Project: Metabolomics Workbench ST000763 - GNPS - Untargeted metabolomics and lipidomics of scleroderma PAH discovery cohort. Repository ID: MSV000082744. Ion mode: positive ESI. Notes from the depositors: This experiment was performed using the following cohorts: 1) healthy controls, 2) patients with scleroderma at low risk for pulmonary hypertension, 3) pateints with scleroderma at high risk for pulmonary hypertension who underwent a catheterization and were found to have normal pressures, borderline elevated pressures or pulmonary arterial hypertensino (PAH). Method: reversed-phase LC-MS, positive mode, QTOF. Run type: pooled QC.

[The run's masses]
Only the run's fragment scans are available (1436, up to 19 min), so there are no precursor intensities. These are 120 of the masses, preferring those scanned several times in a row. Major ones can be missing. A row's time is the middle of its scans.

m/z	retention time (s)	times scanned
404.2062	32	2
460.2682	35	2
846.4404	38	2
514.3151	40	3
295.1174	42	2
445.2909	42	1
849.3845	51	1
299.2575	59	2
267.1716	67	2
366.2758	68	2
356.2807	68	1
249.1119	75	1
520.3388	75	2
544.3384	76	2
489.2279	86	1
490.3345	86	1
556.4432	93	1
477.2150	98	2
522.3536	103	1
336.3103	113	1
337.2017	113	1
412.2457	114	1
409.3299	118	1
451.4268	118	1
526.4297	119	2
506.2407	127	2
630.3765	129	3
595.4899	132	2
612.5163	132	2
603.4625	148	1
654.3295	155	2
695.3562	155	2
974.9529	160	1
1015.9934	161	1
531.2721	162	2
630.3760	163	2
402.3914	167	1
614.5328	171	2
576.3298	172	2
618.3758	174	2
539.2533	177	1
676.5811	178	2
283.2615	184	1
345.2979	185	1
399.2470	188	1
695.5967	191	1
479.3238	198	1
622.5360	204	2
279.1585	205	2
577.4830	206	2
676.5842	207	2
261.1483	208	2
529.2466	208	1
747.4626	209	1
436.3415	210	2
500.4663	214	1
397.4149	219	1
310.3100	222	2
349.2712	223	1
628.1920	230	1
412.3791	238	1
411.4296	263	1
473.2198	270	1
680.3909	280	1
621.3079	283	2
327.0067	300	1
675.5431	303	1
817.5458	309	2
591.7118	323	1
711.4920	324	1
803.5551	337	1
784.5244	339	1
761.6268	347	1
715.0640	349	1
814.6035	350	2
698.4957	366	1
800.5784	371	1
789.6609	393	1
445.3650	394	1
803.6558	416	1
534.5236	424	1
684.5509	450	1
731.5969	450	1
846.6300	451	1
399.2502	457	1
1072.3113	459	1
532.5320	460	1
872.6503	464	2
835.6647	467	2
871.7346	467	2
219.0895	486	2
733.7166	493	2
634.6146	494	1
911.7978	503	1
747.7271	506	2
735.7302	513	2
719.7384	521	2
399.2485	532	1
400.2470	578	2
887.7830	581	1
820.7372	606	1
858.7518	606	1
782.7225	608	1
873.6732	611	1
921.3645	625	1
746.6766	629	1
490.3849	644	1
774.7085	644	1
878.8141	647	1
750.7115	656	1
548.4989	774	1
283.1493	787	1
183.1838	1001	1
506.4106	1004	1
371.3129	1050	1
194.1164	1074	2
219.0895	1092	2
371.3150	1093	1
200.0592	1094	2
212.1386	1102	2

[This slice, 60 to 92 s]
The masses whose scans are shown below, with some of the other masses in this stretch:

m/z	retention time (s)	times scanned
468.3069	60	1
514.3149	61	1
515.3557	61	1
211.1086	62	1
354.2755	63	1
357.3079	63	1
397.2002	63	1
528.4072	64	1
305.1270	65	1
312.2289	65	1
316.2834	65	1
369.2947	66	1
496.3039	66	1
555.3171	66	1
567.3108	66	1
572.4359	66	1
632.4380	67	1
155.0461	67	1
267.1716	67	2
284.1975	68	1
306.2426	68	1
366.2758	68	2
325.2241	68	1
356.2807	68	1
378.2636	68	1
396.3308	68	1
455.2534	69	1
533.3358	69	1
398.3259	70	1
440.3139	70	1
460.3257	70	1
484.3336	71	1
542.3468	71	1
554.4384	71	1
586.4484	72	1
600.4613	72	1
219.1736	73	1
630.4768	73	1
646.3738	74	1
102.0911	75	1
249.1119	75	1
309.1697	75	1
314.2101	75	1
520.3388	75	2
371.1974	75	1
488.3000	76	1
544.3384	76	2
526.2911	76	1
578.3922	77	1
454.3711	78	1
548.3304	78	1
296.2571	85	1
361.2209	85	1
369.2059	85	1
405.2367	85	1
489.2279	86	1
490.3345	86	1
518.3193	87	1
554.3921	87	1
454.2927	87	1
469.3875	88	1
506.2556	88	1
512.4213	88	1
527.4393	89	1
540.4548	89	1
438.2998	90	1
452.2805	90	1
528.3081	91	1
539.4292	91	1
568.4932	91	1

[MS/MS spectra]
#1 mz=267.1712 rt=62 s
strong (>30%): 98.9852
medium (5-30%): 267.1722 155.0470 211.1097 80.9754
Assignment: C12H27O4P, seen as [M+H]+; assigned to Tributyl phosphate, CCCCOP(=O)(OCCCC)OCCCC. Likely class: Organic phosphoric acids and derivatives.
Peak assignments: 98.9852 = H4O4P+; 155.0470 = C4H12O4P+; 211.1097 = C8H20O4P+ (piece *OP(=O)(OCCCC)OCCCC); 267.1722 = C12H28O4P+ precursor
Ranked candidates for C12H27O4P [M+H]+: Tributyl phosphate, CCCCOP(=O)(OCCCC)OCCCC: 0.92; other: 0.08

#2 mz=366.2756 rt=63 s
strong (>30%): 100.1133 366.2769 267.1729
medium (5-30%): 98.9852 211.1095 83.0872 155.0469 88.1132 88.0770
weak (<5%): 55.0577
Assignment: Best ion formula, uncertain: C18H41NO4P+.

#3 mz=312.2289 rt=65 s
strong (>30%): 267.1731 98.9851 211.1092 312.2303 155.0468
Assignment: Ion C14H35NO4P+, likely [M+NH4]+ of C14H31O4P; structure open. Likely class: Organic phosphoric acids and derivatives.
Peak assignments: 98.9851 = H4O4P+; 155.0468 = C4H12O4P+; 211.1092 = C8H20O4P+; 267.1731 = C12H28O4P+; 312.2303 = C14H35NO4P+ precursor
Ranked candidates for C14H31O4P [M+NH4]+: dibutyl hexyl phosphate, CCCCCCOP(=O)(OCCCC)OCCCC: 0.11; butyl ethyl octyl phosphate, CCCCCCCCOP(=O)(OCC)OCCCC: 0.04; other: 0.85

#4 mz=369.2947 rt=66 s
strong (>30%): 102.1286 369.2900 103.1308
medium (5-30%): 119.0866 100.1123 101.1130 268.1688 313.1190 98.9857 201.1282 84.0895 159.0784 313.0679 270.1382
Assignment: Low-mass fragments fit 119.0866 C9H11+, 102.1286 C6H16N+, 100.1123 C6H14N+.

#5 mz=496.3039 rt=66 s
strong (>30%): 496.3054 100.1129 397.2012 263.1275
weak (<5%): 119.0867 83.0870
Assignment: Ranked ion formulas (unconfirmed): C30H42NO5+ 0.60. Under C30H42NO5+: fragment formulas: 397.2012 C24H29O5+, 263.1275 C15H19O4+, 119.0867 C9H11+, 100.1129 C6H14N+.

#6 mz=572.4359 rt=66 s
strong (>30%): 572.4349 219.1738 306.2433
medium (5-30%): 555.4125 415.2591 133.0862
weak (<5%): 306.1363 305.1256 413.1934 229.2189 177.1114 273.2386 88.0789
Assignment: Best ion formula, uncertain: C28H62NO10+.
Peak assignments: 133.0862 = C6H13O3+; 177.1114 = C8H17O4+; 219.1738 = C15H23O+; 306.2433 = C19H32NO2+; 555.4125 = C28H59O10+; 572.4349 = C28H62NO10+ precursor

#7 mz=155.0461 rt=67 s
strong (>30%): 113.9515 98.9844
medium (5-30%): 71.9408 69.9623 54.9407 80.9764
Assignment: Likely inorganic or metal-containing ion. May be an in-source fragment.

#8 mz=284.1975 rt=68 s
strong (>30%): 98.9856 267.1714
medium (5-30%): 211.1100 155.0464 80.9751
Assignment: Elutes with scan 1, and the two masses fit one molecule, C12H27O4P, as [M+H]+ there and [M+NH4]+ here. So this ion is probably C12H31NO4P+.
Peak assignments: 155.0464 = C4H12O4P+; 211.1100 = C8H20O4P+; 267.1714 = C12H28O4P+

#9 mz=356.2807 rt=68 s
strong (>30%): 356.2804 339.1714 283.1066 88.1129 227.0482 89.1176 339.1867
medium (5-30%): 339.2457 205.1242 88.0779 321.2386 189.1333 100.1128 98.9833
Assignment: Low-mass fragments fit 100.1128 C6H14N+, 88.1129 C5H14N+.

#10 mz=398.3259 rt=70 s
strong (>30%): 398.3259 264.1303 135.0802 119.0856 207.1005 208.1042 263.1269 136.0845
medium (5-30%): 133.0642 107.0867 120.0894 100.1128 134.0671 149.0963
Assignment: Best ion formula, uncertain: C23H44NO4+.

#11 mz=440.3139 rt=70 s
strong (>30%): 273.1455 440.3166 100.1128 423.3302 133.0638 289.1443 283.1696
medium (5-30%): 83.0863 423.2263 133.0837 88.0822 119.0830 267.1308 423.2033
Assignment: Best ion formula, uncertain: C28H42NO3+. This scan alone may not settle the call.

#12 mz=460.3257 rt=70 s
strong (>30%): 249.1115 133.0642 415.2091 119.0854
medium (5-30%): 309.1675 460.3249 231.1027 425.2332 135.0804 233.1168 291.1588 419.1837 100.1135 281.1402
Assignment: Low-mass fragments fit 119.0854 C9H11+.

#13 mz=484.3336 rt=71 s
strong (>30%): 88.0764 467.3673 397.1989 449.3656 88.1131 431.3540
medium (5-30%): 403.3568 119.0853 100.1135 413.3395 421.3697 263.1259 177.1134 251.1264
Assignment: Low-mass fragments fit 119.0853 C9H11+, 88.1131 C5H14N+, 88.0764 C4H10NO+.

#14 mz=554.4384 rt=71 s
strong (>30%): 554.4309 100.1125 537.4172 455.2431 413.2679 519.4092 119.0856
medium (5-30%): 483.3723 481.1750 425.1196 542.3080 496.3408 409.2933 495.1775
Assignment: Best ion formula, uncertain: C32H60NO6+. This scan alone may not settle the call.

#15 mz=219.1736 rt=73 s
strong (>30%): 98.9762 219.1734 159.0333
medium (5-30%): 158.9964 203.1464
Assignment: Best ion formula, uncertain: C15H23O+. May be an in-source fragment. Some main peaks are unassigned, so the spectrum may be mixed.

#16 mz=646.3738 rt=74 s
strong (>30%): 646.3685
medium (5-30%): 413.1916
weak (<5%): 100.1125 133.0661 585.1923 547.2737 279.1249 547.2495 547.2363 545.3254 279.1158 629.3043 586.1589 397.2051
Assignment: Low-mass fragments fit 100.1125 C6H14N+.

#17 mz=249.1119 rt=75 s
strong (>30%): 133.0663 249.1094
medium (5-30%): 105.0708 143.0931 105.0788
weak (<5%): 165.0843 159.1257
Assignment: Best ion formula, uncertain: C14H17O4+. This scan alone may not settle the call.

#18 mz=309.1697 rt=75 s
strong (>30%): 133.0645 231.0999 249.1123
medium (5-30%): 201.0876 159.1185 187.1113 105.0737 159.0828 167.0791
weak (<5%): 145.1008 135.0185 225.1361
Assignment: Best ion formula, uncertain: C17H25O5+. This scan alone may not settle the call.
Peak assignments: 133.0645 = C9H9O+; 145.1008 = C11H13+; 187.1113 = C13H15O+; 249.1123 = C14H17O4+

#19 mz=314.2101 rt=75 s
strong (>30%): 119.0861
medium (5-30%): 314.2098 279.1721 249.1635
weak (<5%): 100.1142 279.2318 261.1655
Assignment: Ranked ion formulas (unconfirmed): C20H28NO2+ 0.82. Top candidate: [M+H]+ of C20H27NO2. Under C20H28NO2+: assigned ions: 261.1655 C20H21+, 249.1635 C19H21+, 119.0861 C9H11+.

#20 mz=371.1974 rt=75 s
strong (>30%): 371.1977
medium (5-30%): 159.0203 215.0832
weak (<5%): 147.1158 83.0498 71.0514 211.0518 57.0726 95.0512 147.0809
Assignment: Likely metal adduct ion.

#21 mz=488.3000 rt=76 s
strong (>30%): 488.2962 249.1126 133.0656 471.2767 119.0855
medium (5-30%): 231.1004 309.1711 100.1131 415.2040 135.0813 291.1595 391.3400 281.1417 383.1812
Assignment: Precursor loses NH3 to 471.2767. Low-mass fragments fit 135.0813 C9H11O+, 119.0855 C9H11+, 100.1131 C6H14N+.

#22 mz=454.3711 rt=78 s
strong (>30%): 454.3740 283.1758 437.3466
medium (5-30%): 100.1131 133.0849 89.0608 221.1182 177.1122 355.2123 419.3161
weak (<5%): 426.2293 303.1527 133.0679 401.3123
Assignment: Best ion formula, uncertain: C23H52NO7+.
Peak assignments: 89.0608 = C4H9O2+; 177.1122 = C8H17O4+; 283.1758 = C12H27O7+; 437.3466 = C23H49O7+; 454.3740 = C23H52NO7+ precursor

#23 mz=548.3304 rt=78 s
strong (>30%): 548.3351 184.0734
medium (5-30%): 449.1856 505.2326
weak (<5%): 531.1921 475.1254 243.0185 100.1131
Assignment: Best ion formula, uncertain: C27H51NO8P+.
Peak assignments: 100.1131 = C6H14N+; 184.0734 = C5H15NO4P+; 548.3351 = C27H51NO8P+ precursor

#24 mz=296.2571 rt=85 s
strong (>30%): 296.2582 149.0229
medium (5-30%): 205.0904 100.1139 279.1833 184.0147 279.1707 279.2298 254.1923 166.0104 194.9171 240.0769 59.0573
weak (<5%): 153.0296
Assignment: Best ion formula, uncertain: C18H34NO2+.

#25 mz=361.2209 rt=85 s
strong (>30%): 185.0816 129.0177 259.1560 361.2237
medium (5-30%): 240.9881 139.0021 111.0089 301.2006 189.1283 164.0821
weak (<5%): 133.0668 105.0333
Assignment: [M+H]+ of C18H32O7, probably Tributyl citrate, CCCCOC(=O)CC(O)(CC(=O)OCCCC)C(=O)OCCCC. Likely class: Carboxylic acids and derivatives.
Peak assignments: 105.0333 = C7H5O+; 111.0089 = C5H3O3+; 129.0177 = C5H5O4+; 185.0816 = C9H13O4+; 189.1283 = C13H17O+; 259.1560 = C13H23O5+; 301.2006 = C16H29O5+; 361.2237 = C18H33O7+ precursor
Ranked candidates for C18H32O7 [M+H]+: Tributyl citrate, CCCCOC(=O)CC(O)(CC(=O)OCCCC)C(=O)OCCCC: 0.88; other: 0.12

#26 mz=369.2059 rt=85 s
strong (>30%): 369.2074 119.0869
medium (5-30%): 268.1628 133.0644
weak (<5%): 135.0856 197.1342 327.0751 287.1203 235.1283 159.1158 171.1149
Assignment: Best ion formula, uncertain: C23H29O4+. This scan alone may not settle the call.

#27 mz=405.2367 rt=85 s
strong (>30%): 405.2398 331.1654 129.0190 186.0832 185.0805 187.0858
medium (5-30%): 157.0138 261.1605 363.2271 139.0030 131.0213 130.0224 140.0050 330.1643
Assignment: Precursor loses C2H2O to 363.2271. Low-mass fragments fit 129.0190 C5H5O4+.

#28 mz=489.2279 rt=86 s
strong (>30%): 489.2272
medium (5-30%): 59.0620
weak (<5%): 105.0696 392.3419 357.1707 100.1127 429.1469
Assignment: Low-mass fragments fit 105.0696 C8H9+, 100.1127 C6H14N+.

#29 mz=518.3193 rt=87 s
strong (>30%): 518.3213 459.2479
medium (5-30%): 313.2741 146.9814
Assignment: Tentatively the lipid LPC 16:0 (C24H50NO7P, [M+Na]+).
Peak assignments: 146.9814 = C2H5NaO4P+; 313.2741 = C19H37O3+; 459.2479 = C21H41NaO7P+; 518.3213 = C24H50NNaO7P+ precursor

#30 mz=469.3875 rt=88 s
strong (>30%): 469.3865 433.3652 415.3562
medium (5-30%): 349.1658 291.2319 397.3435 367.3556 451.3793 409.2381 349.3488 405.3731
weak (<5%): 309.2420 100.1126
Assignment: Best ion formula, uncertain: C28H53O5+. This scan alone may not settle the call.

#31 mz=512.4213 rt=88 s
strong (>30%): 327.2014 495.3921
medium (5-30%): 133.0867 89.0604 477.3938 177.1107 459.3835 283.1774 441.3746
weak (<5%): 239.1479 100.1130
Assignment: Low-mass fragments fit 133.0867 C6H13O3+, 89.0604 C4H9O2+.

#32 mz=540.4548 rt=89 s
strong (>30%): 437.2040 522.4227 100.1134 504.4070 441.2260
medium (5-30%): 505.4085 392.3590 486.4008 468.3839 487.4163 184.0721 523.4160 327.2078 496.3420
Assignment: Unknown.

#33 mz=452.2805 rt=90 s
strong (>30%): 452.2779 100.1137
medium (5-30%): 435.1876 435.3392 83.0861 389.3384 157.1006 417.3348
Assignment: Low-mass fragments fit 157.1006 C12H13+, 83.0861 C6H11+.

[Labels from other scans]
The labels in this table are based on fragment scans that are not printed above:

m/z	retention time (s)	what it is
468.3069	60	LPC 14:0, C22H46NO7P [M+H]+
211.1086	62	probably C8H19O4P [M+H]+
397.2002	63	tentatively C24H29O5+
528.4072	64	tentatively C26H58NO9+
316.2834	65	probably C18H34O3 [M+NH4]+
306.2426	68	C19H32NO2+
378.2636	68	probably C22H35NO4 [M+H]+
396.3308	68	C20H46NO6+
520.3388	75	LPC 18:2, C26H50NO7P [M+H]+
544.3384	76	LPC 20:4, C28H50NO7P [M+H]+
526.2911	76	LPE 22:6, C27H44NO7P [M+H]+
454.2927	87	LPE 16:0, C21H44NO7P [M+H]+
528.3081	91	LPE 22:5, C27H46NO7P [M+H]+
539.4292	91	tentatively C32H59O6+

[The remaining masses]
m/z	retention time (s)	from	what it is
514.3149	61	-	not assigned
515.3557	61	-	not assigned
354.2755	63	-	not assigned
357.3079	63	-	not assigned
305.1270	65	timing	probably [M+K]+ of the molecule that gives 267.1716 (Tributyl phosphate), usually a lab contaminant
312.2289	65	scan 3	probably C14H31O4P [M+NH4]+
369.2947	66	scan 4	not assigned
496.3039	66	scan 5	not assigned
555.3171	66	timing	probably [2M+Na]+ of the molecule that gives 267.1716 (Tributyl phosphate), usually a lab contaminant
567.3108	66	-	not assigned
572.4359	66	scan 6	tentatively C28H62NO10+
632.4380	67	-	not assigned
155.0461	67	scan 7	probably an inorganic or metal-containing ion
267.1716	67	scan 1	Tributyl phosphate, C12H27O4P [M+H]+, usually a lab contaminant
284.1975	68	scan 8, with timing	probably [M+NH4]+ of the molecule that gives 267.1716 (Tributyl phosphate), usually a lab contaminant
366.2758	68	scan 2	tentatively C18H41NO4P+
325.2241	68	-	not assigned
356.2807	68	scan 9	not assigned
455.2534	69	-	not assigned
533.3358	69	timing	probably [2M+H]+ of the molecule that gives 267.1716 (Tributyl phosphate), usually a lab contaminant
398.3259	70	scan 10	tentatively C23H44NO4+
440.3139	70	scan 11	tentatively C28H42NO3+
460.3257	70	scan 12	not assigned
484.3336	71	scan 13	not assigned
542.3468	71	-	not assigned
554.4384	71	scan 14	tentatively C32H60NO6+
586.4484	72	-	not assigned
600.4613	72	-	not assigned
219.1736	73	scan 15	tentatively C15H23O+ (the spectrum may be mixed)
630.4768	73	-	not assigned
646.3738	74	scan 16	not assigned
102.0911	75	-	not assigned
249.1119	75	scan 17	tentatively C14H17O4+
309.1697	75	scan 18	tentatively C17H25O5+
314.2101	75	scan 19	not assigned
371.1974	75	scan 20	probably a metal adduct ion
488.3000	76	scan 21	not assigned
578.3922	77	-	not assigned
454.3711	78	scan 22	tentatively C23H52NO7+
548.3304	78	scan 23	tentatively C27H51NO8P+
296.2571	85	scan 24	tentatively C18H34NO2+
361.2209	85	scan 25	likely Tributyl citrate, C18H32O7 [M+H]+, usually a lab contaminant
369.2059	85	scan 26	tentatively C23H29O4+
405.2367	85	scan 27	not assigned
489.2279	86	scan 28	not assigned
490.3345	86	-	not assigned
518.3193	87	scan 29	tentatively LPC 16:0, C24H50NO7P [M+Na]+
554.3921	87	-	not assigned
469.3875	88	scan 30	tentatively C28H53O5+
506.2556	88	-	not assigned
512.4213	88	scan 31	not assigned
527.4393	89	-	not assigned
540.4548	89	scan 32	not assigned
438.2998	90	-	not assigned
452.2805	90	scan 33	not assigned
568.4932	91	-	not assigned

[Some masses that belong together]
- At 67 s, 5 masses probably come from one molecule, Tributyl phosphate (C12H27O4P), usually a lab contaminant: 267.1716 [M+H]+, 284.1975 [M+NH4]+, 305.1270 [M+K]+, 533.3358 [2M+H]+ and 555.3171 [2M+Na]+.